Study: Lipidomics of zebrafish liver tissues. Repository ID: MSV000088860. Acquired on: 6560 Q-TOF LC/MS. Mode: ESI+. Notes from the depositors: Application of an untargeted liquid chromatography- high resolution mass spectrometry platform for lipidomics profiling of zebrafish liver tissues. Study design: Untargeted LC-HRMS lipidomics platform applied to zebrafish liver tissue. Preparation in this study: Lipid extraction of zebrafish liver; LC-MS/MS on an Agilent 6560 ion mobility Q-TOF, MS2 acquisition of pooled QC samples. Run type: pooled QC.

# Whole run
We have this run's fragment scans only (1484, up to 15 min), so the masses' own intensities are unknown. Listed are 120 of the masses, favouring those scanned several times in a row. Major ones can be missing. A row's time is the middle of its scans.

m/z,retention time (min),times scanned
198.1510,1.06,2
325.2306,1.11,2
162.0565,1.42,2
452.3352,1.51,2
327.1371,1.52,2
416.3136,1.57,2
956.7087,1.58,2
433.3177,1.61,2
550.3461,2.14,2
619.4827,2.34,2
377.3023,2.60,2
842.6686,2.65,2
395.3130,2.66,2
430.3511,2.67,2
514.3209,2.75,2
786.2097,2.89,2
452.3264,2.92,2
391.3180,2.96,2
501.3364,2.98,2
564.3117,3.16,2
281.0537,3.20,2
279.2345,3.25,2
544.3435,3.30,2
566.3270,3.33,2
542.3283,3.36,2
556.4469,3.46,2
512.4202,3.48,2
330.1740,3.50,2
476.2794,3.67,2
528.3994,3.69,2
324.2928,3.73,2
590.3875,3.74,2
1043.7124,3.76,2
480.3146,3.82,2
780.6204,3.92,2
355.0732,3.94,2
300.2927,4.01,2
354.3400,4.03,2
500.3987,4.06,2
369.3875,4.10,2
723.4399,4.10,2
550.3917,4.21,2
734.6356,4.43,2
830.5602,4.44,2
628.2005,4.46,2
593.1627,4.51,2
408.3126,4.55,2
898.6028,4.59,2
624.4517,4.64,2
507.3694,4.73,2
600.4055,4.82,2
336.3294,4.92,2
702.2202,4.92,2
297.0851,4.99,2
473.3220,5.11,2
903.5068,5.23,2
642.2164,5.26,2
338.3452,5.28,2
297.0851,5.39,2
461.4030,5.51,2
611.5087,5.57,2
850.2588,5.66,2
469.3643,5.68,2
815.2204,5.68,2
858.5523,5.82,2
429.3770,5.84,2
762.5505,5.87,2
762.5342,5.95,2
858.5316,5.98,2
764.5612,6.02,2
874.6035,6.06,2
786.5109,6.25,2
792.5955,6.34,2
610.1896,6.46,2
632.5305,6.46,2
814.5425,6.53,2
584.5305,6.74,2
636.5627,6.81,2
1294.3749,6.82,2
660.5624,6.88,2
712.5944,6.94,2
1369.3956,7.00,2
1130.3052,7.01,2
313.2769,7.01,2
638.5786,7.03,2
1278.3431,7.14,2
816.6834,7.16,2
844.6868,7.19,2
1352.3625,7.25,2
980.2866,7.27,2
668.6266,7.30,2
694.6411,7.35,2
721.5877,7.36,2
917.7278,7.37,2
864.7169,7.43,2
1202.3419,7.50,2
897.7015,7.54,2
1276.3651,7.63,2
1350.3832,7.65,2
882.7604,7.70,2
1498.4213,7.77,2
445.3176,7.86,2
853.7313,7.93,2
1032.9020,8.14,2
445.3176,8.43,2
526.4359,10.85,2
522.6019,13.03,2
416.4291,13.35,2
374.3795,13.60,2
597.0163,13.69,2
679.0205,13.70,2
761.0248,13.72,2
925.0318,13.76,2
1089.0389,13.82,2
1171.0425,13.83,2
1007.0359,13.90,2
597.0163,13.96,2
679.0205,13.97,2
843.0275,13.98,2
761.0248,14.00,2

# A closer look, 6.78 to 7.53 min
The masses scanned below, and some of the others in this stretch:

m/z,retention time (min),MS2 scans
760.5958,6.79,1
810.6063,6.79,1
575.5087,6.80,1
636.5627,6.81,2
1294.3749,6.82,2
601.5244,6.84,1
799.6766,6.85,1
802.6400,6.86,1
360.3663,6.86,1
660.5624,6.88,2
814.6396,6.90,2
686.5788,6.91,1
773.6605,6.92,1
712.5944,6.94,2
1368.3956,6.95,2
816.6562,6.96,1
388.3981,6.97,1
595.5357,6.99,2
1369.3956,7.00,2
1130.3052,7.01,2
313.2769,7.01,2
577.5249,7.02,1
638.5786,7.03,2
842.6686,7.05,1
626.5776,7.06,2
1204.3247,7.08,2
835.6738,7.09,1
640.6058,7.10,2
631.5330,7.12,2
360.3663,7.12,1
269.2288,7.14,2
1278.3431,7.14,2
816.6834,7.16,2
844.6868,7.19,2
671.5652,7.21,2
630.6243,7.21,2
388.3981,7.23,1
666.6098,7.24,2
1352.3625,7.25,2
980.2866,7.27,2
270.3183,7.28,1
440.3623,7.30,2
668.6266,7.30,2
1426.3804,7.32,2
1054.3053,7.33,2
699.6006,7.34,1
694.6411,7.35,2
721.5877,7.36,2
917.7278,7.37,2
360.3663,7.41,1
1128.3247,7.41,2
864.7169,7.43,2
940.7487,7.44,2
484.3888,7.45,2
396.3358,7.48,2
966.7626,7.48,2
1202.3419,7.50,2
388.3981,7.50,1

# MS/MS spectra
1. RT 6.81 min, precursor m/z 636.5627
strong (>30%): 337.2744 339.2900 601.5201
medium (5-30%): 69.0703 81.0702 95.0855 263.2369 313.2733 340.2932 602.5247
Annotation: Peaks explained: 263.2369 C18H31O+, 95.0855 C7H11+, 81.0702 C6H9+. [M+NH4]+ of DG 18:1_18:2, C39H70O5 (rule-based lipid annotation).

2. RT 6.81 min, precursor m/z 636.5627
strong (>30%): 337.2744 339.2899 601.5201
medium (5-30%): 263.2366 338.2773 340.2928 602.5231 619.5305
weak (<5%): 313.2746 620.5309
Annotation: DG 18:1_18:2, C39H70O5, [M+NH4]+; diacylglycerol by its class-specific fragments.

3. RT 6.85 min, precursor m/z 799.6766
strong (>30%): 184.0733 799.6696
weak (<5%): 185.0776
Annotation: SM 41:2;O2, C46H91N2O6P, [M+H]+; sphingomyelin by its class-specific fragments.

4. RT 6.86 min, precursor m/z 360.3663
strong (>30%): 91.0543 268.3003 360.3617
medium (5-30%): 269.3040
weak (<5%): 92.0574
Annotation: [M]+ of C25H46N: Cetalkonium, CCCCCCCCCCCCCCCC[N+](C)(C)Cc1ccccc1, or an isomer much like it. Likely class: Benzene and substituted derivatives.

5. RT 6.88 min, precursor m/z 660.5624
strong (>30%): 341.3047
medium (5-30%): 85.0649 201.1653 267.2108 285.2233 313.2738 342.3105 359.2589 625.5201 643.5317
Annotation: Assigned ions: 341.3047 C21H41O3+, 313.2738 C19H37O3+, 267.2108 C20H27+, 85.0649 C5H9O+. Ion formula C41H74NO5+; adduct and structure open. Likely class: Glycerolipids.

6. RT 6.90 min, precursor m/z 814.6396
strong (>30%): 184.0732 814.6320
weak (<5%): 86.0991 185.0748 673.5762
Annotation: Level 3: PC 38:2 | C46H88NO8P | [M+H]+.

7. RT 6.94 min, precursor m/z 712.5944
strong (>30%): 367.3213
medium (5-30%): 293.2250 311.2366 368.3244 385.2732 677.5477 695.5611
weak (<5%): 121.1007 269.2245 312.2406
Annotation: Assigned ions: 695.5611 C45H75O5+, 677.5477 C45H73O4+, 385.2732 C25H37O3+, 311.2366 C22H31O+, 293.2250 C22H29+, 121.1007 C9H13+. The fragments point to diacylglycerol: DG 20:1_22:6, C45H74O5, [M+NH4]+. Chain lengths come from the fragments; sn-positions and double-bond positions are open.

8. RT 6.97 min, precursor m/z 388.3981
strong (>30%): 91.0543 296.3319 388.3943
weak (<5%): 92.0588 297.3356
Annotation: [M]+ of C27H50N: N-Benzyldimethylstearyl ammonium, CCCCCCCCCCCCCCCCCC[N+](C)(C)Cc1ccccc1, or an isomer much like it. Likely class: Benzene and substituted derivatives.

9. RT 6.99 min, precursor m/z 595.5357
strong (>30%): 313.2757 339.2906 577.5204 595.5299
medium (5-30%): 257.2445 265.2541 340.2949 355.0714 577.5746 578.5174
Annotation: Ion formula C37H71O5+; adduct and structure open. A better scan would help confirm this.

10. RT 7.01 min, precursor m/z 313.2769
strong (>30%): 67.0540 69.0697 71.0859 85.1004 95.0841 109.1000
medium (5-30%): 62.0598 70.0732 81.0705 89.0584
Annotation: Ion C19H37O3+, likely [M+H]+ of C19H36O3; structure open. A better scan would help confirm this.
Structure candidates for C19H36O3 [M+H]+, most likely first: 10-oxo-nonadecanoic acid, CCCCCCCCCC(=O)CCCCCCCCC(=O)O: 0.11; something else: 0.89

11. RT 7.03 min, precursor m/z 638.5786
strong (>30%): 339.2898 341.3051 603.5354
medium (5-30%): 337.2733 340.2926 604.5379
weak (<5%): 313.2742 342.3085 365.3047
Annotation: Fragments are those of a diacylglycerol. Mass fits DG 18:1_18:1, C39H72O5, as [M+NH4]+.

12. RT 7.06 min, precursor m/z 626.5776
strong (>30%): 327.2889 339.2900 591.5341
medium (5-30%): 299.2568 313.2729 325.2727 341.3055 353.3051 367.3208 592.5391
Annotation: Fragments are those of a diacylglycerol. Mass fits DG 17:0_18:1, C38H72O5, as [M+NH4]+.

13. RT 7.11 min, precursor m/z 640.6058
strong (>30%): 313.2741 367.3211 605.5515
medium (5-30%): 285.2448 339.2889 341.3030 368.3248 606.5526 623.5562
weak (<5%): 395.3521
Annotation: Ion formula probably C41H79NNaO2+. This ion alone may not settle the call.

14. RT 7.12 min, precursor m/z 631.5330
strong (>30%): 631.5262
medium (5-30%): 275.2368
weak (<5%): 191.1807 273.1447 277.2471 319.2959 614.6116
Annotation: Appears at about the same time as scan 12, and together they fit one molecule, C38H72O5, as [M+NH4]+ there and [M+Na]+ here. So this ion is probably C38H72NaO5+.

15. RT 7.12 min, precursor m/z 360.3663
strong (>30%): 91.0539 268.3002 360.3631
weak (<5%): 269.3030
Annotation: [M]+ of C25H46N: Cetalkonium, CCCCCCCCCCCCCCCC[N+](C)(C)Cc1ccccc1, or an isomer much like it. Likely class: Benzene and substituted derivatives.

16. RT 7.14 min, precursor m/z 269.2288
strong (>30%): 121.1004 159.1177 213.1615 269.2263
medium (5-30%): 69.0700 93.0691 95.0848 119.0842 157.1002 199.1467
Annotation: Fragment formulas: 157.1002 C12H13+, 121.1004 C9H13+, 95.0848 C7H11+. Ion formula C20H29+; adduct and structure open.

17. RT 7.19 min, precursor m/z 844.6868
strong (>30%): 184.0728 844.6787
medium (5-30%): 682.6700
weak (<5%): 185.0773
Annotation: PC 40:1, C48H94NO8P, [M+H]+; phosphatidylcholine by its class-specific fragments.

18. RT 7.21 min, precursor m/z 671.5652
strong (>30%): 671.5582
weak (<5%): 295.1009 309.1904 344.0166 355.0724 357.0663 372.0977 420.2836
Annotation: Ion formula probably C41H76NaO5+. A better scan would help confirm this.

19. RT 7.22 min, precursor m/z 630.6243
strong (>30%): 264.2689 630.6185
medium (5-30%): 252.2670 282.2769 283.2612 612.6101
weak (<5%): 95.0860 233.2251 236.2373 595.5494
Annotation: Cer 18:1;O2/24:1, C42H81NO3, [M+H-H2O]+; ceramide by its class-specific fragments. Double-bond positions are not determined.

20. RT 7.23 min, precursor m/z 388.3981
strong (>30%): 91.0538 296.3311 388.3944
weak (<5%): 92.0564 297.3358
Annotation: Peaks explained: 296.3311 C20H42N+, 91.0538 C7H7+. [M]+ of C27H50N: N-Benzyldimethylstearyl ammonium, CCCCCCCCCCCCCCCCCC[N+](C)(C)Cc1ccccc1, or an isomer much like it. Likely class: Benzene and substituted derivatives.

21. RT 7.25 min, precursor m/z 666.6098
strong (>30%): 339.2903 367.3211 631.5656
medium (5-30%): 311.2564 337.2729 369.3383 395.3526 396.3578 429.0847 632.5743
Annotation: Assigned ions: 631.5656 C41H75O4+, 337.2729 C21H37O3+. Ion formula C41H80NO5+; adduct and structure open. Likely class: Glycerolipids.

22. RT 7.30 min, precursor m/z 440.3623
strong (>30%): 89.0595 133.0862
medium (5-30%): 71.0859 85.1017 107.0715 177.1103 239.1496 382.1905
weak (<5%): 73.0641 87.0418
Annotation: Peaks explained: 133.0862 C6H13O3+, 89.0595 C4H9O2+. [M+NH4]+ of C22H46O7; a weak lead is CCCCCCCCCCOCCOCCOCCOCCOCCOCCO or something close to it. Likely class: Organooxygen compounds.

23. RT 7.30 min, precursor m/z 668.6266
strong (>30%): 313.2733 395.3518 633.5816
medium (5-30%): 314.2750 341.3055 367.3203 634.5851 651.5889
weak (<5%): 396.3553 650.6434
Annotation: DG 16:0_22:1, C41H78O5, [M+NH4]+; diacylglycerol by its class-specific fragments.

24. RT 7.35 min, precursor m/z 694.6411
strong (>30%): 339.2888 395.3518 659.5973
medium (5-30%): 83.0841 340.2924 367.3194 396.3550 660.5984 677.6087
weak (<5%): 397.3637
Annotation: DG 18:1_22:1, C43H80O5, [M+NH4]+; diacylglycerol by its class-specific fragments. Chain lengths come from the fragments; sn-positions and double-bond positions are open.

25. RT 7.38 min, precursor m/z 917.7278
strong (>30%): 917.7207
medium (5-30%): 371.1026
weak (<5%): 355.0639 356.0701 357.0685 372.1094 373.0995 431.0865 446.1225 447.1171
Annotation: Ion formula probably C57H98NaO7+. This ion alone may not settle the call.

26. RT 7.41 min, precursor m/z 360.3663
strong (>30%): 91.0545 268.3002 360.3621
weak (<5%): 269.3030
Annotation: [M]+ of C25H46N: Cetalkonium, CCCCCCCCCCCCCCCC[N+](C)(C)Cc1ccccc1, or an isomer much like it. Likely class: Benzene and substituted derivatives.

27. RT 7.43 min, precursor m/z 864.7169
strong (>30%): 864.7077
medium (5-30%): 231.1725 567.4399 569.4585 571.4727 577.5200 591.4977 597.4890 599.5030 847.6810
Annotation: Neutral losses: NH3 to 847.6810. Ion formula probably C55H94NO6+. Likely class: Glycerolipids.

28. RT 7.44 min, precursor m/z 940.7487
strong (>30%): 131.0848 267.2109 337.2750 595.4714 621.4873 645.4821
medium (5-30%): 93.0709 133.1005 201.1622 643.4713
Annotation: Ion formula C61H98NO6+; adduct and structure open. Likely class: Glycerolipids.

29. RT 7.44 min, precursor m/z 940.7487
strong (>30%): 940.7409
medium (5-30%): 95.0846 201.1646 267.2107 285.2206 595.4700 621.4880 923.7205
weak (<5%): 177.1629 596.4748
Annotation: Ion formula probably C61H98NO6+.

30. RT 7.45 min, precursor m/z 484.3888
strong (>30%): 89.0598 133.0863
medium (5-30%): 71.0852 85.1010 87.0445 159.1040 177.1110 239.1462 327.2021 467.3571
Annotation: Fragment formulas: 133.0863 C6H13O3+, 89.0598 C4H9O2+, 85.1010 C6H13+. [M+NH4]+ of C24H50O8; a weak lead is CCCCCCCCCCOCCOCCOCCOCCOCCOCCOCCO or something close to it. Likely class: Organooxygen compounds.
Structure candidates for C24H50O8 [M+NH4]+, most likely first: CCCCCCCCCCOCCOCCOCCOCCOCCOCCOCCO: 0.44; something else: 0.56

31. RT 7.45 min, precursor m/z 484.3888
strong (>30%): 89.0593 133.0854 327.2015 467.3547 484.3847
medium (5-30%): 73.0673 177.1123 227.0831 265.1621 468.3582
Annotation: Ion C24H54NO8+, likely [M+NH4]+ of C24H50O8; structure open. Likely class: Organooxygen compounds. A better scan would help confirm this.
Structure candidates for C24H50O8 [M+NH4]+, most likely first: CCCCCCCCCCOCCOCCOCCOCCOCCOCCOCCO: 0.25; CCCCCC(CCC)COCCOCCOCCOCCOCCOCCOCCO: 0.04; CCCCCCCCC(C)OCCOCCOCCOCCOCCOCCOCCO (in silico): 0.04; something else: 0.67

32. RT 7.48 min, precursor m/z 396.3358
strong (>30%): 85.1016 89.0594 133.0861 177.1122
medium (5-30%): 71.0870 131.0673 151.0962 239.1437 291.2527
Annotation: Peaks explained: 291.2527 C16H35O4+, 177.1122 C8H17O4+, 151.0962 C6H15O4+, 133.0861 C6H13O3+, 89.0594 C4H9O2+, 85.1016 C6H13+. Ion C20H46NO6+, likely [M+NH4]+ of C20H42O6; structure open. Likely class: Organooxygen compounds.
Structure candidates for C20H42O6 [M+NH4]+, most likely first: 2-[2-[2-[2-(2-decoxyethoxy)ethoxy]ethoxy]ethoxy]ethanol, CCCCCCCCCCOCCOCCOCCOCCOCCO: 0.14; CCCCCCCCC(C)OCCOCCOCCOCCOCCO: 0.13; CCCCCCC(C)CCOCCOCCOCCOCCOCCO: 0.04; CCCCCCCC(CC)OCCOCCOCCOCCOCCO: 0.03; something else: 0.66

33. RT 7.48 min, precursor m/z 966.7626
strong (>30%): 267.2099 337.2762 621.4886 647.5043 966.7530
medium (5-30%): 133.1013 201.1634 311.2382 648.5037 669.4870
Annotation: Assigned product ions: 267.2099 C20H27+, 201.1634 C15H21+, 133.1013 C10H13+. Ion formula C63H100NO6+; adduct and structure open. Likely class: Glycerolipids.

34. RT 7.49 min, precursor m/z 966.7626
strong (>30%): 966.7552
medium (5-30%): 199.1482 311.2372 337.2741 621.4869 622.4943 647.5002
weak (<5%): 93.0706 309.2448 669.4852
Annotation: Assigned ions: 647.5002 C43H67O4+, 621.4869 C41H65O4+, 199.1482 C15H19+, 93.0706 C7H9+. Lipid: TG 60:13 (C63H96O6, [M+NH4]+). Sum composition; the individual chains are not resolved.

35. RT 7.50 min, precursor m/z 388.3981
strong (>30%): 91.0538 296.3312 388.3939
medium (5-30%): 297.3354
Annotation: [M]+ of C27H50N: N-Benzyldimethylstearyl ammonium, CCCCCCCCCCCCCCCCCC[N+](C)(C)Cc1ccccc1, or an isomer much like it. Likely class: Benzene and substituted derivatives.

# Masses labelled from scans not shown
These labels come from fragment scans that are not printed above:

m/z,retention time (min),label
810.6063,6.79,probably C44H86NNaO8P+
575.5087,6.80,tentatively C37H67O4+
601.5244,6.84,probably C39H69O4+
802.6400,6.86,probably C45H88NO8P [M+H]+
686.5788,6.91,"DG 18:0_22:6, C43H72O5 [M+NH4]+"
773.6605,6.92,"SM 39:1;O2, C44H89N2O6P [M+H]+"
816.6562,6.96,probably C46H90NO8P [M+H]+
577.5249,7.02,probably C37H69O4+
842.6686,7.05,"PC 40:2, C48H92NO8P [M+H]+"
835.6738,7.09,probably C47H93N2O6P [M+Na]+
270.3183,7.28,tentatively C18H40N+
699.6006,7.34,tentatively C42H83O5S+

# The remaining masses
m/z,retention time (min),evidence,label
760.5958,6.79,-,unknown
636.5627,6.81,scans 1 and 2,"DG 18:1_18:2, C39H70O5 [M+NH4]+"
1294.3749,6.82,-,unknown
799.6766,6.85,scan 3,"SM 41:2;O2, C46H91N2O6P [M+H]+"
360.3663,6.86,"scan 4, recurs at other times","Cetalkonium or an isomer, C25H46N [M]+, usually a lab contaminant (perhaps background, or a peak's tail)"
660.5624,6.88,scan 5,C41H74NO5+
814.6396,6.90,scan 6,"PC 38:2, C46H88NO8P [M+H]+"
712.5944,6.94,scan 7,"DG 20:1_22:6, C45H74O5 [M+NH4]+"
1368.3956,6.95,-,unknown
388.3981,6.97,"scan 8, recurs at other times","N-Benzyldimethylstearyl ammonium or an isomer, C27H50N [M]+, usually a lab contaminant (perhaps background, or a peak's tail)"
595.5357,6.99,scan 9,probably C37H71O5+
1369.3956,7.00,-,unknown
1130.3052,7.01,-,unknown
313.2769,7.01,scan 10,probably C19H36O3 [M+H]+
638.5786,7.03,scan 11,"DG 18:1_18:1, C39H72O5 [M+NH4]+"
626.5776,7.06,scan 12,"DG 17:0_18:1, C38H72O5 [M+NH4]+"
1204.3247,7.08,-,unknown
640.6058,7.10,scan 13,tentatively C41H79NNaO2+
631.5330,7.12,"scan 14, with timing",probably [M+Na]+ of the molecule that gives 626.5776 (DG 17:0_18:1)
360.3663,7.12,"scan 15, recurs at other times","Cetalkonium or an isomer, C25H46N [M]+, usually a lab contaminant (perhaps background, or a peak's tail)"
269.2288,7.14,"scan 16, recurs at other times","probably C20H29+ (perhaps background, or a peak's tail)"
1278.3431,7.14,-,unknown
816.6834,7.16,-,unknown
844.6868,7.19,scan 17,"PC 40:1, C48H94NO8P [M+H]+"
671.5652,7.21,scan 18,tentatively C41H76NaO5+
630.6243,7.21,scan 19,"Cer 18:1;O2/24:1, C42H81NO3 [M+H-H2O]+"
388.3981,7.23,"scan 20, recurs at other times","N-Benzyldimethylstearyl ammonium or an isomer, C27H50N [M]+, usually a lab contaminant (perhaps background, or a peak's tail)"
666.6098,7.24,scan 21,C41H80NO5+
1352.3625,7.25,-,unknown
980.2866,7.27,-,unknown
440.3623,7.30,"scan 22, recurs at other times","tentatively CCCCCCCCCCOCCOCCOCCOCCOCCOCCO or an isomer, C22H46O7 [M+NH4]+, usually a lab contaminant (perhaps background, or a peak's tail)"
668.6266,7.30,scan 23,"DG 16:0_22:1, C41H78O5 [M+NH4]+"
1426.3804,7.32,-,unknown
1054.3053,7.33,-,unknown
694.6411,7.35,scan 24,"DG 18:1_22:1, C43H80O5 [M+NH4]+"
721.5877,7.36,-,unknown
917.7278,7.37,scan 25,tentatively C57H98NaO7+
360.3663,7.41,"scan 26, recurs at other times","Cetalkonium or an isomer, C25H46N [M]+, usually a lab contaminant (perhaps background, or a peak's tail)"
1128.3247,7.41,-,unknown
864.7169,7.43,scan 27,tentatively C55H94NO6+
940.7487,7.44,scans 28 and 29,C61H98NO6+
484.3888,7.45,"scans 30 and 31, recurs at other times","tentatively CCCCCCCCCCOCCOCCOCCOCCOCCOCCOCCO or an isomer, C24H50O8 [M+NH4]+, usually a lab contaminant (perhaps background, or a peak's tail)"
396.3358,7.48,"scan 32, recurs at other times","probably C20H42O6 [M+NH4]+ (perhaps background, or a peak's tail)"
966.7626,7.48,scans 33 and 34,"TG 60:13, C63H96O6 [M+NH4]+"
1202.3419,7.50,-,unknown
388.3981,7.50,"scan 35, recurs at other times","N-Benzyldimethylstearyl ammonium or an isomer, C27H50N [M]+, usually a lab contaminant (perhaps background, or a peak's tail)"

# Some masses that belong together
- At 7.06 min, 2 masses probably come from one molecule, DG 17:0_18:1 (C38H72O5): 626.5776 [M+NH4]+ and 631.5330 [M+Na]+.